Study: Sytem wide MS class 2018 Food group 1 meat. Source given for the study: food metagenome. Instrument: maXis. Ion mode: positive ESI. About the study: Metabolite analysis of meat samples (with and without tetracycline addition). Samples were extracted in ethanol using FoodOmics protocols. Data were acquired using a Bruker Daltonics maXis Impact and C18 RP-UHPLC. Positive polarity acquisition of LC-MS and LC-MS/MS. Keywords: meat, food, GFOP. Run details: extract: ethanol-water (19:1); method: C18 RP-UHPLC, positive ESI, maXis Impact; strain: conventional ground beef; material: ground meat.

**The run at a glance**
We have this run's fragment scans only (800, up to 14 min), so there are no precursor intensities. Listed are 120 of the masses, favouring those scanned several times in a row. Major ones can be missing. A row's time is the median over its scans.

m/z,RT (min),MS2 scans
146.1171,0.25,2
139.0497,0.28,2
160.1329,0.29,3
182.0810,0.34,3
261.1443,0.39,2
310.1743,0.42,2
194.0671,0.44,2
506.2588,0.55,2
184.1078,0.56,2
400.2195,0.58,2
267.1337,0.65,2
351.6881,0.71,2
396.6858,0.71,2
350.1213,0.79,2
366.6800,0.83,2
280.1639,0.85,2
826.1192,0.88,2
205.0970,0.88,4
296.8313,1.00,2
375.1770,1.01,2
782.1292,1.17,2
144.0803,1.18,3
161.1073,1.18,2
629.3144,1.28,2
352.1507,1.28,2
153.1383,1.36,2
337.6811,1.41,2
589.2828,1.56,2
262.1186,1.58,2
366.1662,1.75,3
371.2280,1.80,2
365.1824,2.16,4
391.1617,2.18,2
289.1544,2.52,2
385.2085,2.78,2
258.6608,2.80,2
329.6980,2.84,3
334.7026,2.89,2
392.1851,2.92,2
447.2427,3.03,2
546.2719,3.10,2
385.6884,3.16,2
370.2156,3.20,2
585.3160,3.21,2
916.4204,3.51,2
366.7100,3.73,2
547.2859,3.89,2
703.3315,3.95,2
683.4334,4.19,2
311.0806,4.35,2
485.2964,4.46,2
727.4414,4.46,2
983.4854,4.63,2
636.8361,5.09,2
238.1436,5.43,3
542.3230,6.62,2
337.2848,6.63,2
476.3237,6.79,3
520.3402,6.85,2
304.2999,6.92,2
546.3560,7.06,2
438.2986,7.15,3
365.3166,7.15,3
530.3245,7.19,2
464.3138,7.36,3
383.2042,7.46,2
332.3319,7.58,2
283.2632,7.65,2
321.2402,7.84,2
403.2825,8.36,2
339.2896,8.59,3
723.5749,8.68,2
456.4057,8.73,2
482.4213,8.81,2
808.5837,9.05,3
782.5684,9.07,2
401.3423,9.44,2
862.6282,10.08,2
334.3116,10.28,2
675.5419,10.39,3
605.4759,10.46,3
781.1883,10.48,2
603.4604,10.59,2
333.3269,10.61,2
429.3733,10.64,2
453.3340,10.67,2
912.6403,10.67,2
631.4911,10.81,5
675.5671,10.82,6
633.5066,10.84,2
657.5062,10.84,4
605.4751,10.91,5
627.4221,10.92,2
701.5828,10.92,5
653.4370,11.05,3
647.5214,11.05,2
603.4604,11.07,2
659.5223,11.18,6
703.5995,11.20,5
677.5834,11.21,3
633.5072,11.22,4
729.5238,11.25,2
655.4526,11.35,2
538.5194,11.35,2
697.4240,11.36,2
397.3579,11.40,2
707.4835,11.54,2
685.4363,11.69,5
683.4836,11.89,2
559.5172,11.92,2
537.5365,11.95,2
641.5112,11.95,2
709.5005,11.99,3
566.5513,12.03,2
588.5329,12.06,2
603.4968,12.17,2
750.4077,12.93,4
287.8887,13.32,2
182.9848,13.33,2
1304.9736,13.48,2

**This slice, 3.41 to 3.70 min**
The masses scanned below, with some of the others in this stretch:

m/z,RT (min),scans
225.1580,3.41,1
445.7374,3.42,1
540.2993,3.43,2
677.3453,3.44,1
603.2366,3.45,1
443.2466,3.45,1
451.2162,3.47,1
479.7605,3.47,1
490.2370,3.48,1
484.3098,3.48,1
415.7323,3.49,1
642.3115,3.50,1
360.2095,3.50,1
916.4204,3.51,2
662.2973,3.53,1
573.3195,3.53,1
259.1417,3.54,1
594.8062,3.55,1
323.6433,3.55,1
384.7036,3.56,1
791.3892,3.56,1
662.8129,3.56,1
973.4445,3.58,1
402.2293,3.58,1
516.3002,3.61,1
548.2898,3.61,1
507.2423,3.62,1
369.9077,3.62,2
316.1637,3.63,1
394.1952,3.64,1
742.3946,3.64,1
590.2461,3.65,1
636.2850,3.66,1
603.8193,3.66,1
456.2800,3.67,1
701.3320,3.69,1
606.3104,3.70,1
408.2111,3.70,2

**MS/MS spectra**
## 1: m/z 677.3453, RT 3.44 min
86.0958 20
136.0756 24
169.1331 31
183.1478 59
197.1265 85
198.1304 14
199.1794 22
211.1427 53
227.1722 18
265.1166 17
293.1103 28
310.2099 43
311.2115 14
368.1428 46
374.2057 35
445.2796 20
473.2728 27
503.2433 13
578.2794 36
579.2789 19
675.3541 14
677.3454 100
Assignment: By mass alone: 136.0756 C8H10NO+, 86.0958 C5H12N+. Possible markers: 136.0756 (tyrosine immonium), 86.0958 (leucine or isoleucine immonium).

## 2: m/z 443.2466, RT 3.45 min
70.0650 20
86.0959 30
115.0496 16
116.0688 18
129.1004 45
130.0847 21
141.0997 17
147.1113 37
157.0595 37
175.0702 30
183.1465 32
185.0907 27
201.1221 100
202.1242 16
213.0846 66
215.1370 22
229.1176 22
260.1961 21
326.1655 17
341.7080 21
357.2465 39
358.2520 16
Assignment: Losses from the precursor: C3H2O3 to 357.2465. By mass alone: 115.0496 C4H7N2O2+, 86.0959 C5H12N+, 70.0650 C4H8N+. Possible markers: 86.0959 (leucine or isoleucine immonium), 70.0650 (proline immonium).

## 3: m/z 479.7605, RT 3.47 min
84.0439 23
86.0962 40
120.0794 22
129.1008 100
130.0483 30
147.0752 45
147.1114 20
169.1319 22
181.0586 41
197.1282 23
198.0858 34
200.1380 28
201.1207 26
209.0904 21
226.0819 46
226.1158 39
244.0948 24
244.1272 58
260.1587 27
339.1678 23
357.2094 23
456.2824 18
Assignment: By mass alone: 86.0962 C5H12N+, 84.0439 C4H6NO+. Possible markers: 86.0962 (leucine or isoleucine immonium), 84.0439 (glutamate or glutamine fragment).

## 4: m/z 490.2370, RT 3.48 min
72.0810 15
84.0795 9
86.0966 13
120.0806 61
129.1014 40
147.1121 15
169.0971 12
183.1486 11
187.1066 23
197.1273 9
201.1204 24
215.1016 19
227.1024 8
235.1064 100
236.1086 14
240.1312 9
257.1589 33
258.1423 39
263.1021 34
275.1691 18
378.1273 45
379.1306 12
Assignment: By mass alone: 147.1121 C6H15N2O2+, 120.0806 C8H10N+, 86.0966 C5H12N+, 72.0810 C4H10N+. Possible markers: 120.0806 (phenylalanine immonium).

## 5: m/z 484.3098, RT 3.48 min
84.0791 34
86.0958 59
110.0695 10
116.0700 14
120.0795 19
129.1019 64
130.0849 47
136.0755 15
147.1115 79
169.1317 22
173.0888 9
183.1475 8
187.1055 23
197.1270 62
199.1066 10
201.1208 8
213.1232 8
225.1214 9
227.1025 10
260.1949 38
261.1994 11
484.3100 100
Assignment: By mass alone: 136.0755 C8H10NO+, 116.0700 C5H10NO2+, 86.0958 C5H12N+. Possible markers: 136.0755 (tyrosine immonium), 86.0958 (leucine or isoleucine immonium).

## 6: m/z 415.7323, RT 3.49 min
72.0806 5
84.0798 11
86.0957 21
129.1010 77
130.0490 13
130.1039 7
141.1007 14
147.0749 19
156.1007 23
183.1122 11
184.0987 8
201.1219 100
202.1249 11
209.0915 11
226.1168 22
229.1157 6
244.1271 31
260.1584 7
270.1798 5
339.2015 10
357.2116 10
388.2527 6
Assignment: By mass alone: 130.0490 C5H8NO3+, 86.0957 C5H12N+, 84.0798 C5H10N+. Possible markers: 86.0957 (leucine or isoleucine immonium).

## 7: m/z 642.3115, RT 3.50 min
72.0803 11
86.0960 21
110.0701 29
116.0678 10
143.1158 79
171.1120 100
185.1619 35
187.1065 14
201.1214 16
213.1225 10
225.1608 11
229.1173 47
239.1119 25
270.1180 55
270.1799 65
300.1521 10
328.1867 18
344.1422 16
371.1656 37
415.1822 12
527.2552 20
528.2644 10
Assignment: Ion formula probably C30H45N5NaO9+. This ion alone may not settle the call.
Peak formulas, by exact mass:
  72.0803 C4H10N+
  86.0960 C5H12N+
  171.1120 C8H15N2O2+
  187.1065 C8H15N2O3+
  213.1225 C10H17N2O3+
  229.1173 C10H17N2O4+
  270.1799 C13H24N3O3+

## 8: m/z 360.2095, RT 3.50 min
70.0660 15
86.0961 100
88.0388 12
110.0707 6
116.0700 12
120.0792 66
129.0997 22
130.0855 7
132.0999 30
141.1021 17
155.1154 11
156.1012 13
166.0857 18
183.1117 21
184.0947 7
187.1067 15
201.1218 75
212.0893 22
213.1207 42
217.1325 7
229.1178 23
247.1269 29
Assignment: By mass alone: 141.1021 C7H13N2O+, 116.0700 C5H10NO2+, 110.0707 C5H8N3+, 88.0388 C3H6NO2+, 86.0961 C5H12N+. Possible markers: 86.0961 (leucine or isoleucine immonium).

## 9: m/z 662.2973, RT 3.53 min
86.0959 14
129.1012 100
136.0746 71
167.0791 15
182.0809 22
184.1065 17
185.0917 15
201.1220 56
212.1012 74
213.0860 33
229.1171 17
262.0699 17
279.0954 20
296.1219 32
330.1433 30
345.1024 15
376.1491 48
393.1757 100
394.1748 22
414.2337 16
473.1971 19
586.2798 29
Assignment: By mass alone: 86.0959 C5H12N+.

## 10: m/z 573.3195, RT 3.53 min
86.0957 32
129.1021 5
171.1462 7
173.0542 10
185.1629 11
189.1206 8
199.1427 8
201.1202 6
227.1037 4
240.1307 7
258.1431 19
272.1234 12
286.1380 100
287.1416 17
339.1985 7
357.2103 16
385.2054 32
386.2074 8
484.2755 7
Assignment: By mass alone: 129.1021 C6H13N2O+, 86.0957 C5H12N+. Possible markers: 86.0957 (leucine or isoleucine immonium).

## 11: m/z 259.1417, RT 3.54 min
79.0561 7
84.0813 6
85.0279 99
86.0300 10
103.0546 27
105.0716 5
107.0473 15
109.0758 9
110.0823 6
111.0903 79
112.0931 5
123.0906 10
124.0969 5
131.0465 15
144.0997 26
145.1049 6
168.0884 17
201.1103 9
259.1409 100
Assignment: By mass alone: 123.0906 C7H11N2+, 109.0758 C6H9N2+, 103.0546 C8H7+, 85.0279 C4H5O2+, 84.0813 C5H10N+.

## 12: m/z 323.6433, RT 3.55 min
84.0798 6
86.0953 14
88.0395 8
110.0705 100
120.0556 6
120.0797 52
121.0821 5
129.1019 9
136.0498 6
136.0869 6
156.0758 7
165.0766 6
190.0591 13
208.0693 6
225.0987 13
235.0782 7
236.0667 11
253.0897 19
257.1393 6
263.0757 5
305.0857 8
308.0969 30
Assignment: By mass alone: 120.0797 C8H10N+, 110.0705 C5H8N3+, 88.0395 C3H6NO2+, 84.0798 C5H10N+. Possible markers: 120.0797 (phenylalanine immonium), 110.0705 (histidine immonium).

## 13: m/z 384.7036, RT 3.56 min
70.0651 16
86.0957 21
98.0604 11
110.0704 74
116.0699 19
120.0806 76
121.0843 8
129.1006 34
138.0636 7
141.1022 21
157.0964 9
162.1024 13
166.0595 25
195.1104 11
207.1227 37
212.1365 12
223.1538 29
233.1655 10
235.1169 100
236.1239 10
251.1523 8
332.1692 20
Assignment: By mass alone: 141.1022 C7H13N2O+, 120.0806 C8H10N+, 116.0699 C5H10NO2+, 110.0704 C5H8N3+, 98.0604 C5H8NO+, 86.0957 C5H12N+, 70.0651 C4H8N+. Possible markers: 120.0806 (phenylalanine immonium), 110.0704 (histidine immonium), 86.0957 (leucine or isoleucine immonium).

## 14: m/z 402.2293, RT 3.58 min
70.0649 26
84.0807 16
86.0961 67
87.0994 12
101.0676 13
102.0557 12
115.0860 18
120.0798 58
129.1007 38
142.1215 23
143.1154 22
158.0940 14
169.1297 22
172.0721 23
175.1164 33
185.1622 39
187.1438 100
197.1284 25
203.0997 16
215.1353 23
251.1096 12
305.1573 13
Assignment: By mass alone: 120.0798 C8H10N+, 115.0860 C5H11N2O+, 86.0961 C5H12N+, 84.0807 C5H10N+, 70.0649 C4H8N+. Possible markers: 120.0798 (phenylalanine immonium), 86.0961 (leucine or isoleucine immonium), 84.0807 (lysine or pipecolate immonium).

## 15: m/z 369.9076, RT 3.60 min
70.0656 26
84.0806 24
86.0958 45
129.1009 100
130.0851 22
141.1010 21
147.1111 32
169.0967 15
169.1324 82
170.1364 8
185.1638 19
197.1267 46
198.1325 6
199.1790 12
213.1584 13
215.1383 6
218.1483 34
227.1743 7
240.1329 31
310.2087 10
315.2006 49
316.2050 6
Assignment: By mass alone: 86.0958 C5H12N+, 84.0806 C5H10N+, 70.0656 C4H8N+. Possible markers: 86.0958 (leucine or isoleucine immonium), 84.0806 (lysine or pipecolate immonium), 70.0656 (proline immonium).

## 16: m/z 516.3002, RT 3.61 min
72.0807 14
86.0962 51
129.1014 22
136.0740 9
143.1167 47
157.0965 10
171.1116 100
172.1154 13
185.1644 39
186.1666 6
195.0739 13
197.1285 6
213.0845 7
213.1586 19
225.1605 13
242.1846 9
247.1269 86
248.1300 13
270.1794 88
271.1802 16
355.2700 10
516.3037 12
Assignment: Likely formula C23H41N5O8 ([M+H]+, ion C23H42N5O8+).
Peak formulas, by exact mass:
  72.0807 C4H10N+
  86.0962 C5H12N+
  129.1014 C6H13N2O+
  157.0965 C7H13N2O2+
  171.1116 C8H15N2O2+
  185.1644 C10H21N2O+
  197.1285 C10H17N2O2+
  213.1586 C11H21N2O2+
  225.1605 C12H21N2O2+
  242.1846 C12H24N3O2+
  270.1794 C13H24N3O3+
  355.2700 C18H35N4O3+
  516.3037 precursor

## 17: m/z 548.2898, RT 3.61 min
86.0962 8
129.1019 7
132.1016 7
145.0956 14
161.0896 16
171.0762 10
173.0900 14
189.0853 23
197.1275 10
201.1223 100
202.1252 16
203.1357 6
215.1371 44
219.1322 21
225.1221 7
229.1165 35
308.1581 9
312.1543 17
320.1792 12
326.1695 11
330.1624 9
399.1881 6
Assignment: Likely formula C23H41N5O10 ([M+H]+, ion C23H42N5O10+).
Peak formulas, by exact mass:
  86.0962 C5H12N+
  129.1019 C6H13N2O+
  132.1016 C6H14NO2+
  171.0762 C7H11N2O3+
  197.1275 C10H17N2O2+
  201.1223 C9H17N2O3+
  225.1221 C11H17N2O3+
  229.1165 C8H15N5O3+•
  312.1543 C14H22N3O5+
  326.1695 C15H24N3O5+
  330.1624 C9H24N5O8+

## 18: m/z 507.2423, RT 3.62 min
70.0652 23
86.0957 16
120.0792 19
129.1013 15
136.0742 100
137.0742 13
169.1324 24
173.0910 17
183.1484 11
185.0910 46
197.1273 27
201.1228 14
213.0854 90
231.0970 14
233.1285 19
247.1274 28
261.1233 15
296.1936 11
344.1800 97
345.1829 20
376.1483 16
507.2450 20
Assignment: By mass alone: 173.0910 C7H13N2O3+, 86.0957 C5H12N+, 70.0652 C4H8N+. Possible markers: 86.0957 (leucine or isoleucine immonium), 70.0652 (proline immonium).

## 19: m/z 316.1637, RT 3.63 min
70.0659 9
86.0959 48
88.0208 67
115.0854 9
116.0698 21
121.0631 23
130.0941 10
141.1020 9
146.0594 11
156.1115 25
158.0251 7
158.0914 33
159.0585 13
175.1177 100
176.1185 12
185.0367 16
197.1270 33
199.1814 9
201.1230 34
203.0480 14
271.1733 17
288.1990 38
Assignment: By mass alone: 158.0914 C6H12N3O2+, 141.1020 C7H13N2O+, 116.0698 C5H10NO2+, 86.0959 C5H12N+. Possible markers: 86.0959 (leucine or isoleucine immonium).

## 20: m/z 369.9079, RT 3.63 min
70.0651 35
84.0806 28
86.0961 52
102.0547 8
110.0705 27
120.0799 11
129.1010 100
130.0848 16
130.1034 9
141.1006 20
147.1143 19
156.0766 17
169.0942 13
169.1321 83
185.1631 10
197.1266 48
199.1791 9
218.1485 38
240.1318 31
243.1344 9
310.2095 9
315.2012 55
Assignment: By mass alone: 120.0799 C8H10N+, 110.0705 C5H8N3+, 102.0547 C4H8NO2+, 86.0961 C5H12N+, 84.0806 C5H10N+, 70.0651 C4H8N+. Possible markers: 110.0705 (histidine immonium), 86.0961 (leucine or isoleucine immonium), 84.0806 (lysine or pipecolate immonium).

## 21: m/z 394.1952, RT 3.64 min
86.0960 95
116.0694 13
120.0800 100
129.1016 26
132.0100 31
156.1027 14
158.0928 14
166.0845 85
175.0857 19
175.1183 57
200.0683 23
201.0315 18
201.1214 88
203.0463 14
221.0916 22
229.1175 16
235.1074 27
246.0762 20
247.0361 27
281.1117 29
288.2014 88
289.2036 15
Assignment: Ion formula probably C19H28N3O6+. A better scan would help confirm this.

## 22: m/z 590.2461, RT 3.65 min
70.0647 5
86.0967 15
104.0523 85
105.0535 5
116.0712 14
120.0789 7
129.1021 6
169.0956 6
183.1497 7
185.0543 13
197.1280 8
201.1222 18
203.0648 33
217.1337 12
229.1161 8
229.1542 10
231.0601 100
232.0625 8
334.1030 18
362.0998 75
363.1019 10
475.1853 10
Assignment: By mass alone: 129.1021 C6H13N2O+, 116.0712 C5H10NO2+, 86.0967 C5H12N+, 70.0647 C4H8N+. Possible markers: 86.0967 (leucine or isoleucine immonium).

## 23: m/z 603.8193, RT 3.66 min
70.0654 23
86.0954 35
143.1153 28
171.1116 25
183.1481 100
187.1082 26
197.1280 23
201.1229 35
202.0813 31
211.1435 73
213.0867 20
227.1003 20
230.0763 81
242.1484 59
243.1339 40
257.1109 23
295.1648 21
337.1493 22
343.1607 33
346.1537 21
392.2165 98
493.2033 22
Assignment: By mass alone: 70.0654 C4H8N+. Possible markers: 70.0654 (proline immonium).

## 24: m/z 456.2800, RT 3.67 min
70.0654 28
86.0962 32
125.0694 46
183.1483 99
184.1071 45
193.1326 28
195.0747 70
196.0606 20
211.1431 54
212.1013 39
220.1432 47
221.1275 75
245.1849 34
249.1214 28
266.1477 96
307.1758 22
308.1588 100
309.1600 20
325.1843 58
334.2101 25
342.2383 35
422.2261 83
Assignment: Ion formula probably C21H38N5O6+. A better scan would help confirm this.
Peak formulas, by exact mass:
  70.0654 C4H8N+
  86.0962 C5H12N+
  183.1483 C10H19N2O+
  184.1071 C8H14N3O2+
  193.1326 C11H17N2O+
  195.0747 C7H9N5O2+•
  211.1431 C11H19N2O2+
  220.1432 C12H18N3O+
  221.1275 C12H17N2O2+
  245.1849 C12H25N2O3+
  307.1758 C15H23N4O3+
  308.1588 C15H22N3O4+
  334.2101 C18H28N3O3+
  342.2383 C17H32N3O4+

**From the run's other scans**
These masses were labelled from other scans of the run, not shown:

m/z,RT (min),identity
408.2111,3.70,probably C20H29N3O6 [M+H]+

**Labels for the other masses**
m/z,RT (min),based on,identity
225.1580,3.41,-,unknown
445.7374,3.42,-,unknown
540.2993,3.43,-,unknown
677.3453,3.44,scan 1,unknown
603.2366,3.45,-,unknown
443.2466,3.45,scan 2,unknown
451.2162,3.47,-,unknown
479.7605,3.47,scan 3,unknown
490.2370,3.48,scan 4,unknown
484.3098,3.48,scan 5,unknown
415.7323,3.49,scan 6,unknown
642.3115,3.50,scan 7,tentatively C30H45N5NaO9+
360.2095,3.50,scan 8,unknown
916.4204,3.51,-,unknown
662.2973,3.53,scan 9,unknown
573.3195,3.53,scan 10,unknown
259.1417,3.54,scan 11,unknown
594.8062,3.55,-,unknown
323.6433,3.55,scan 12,unknown
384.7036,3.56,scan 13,unknown
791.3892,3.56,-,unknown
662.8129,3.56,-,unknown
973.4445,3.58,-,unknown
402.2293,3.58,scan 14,unknown
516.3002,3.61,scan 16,probably C23H41N5O8 [M+H]+
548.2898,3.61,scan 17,probably C23H41N5O10 [M+H]+
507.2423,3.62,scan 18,unknown
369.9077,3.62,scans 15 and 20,unknown
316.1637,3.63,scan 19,unknown
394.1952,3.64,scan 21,tentatively C19H28N3O6+
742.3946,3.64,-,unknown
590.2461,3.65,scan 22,unknown
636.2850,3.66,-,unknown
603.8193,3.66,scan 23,unknown
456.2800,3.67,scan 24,tentatively C21H38N5O6+
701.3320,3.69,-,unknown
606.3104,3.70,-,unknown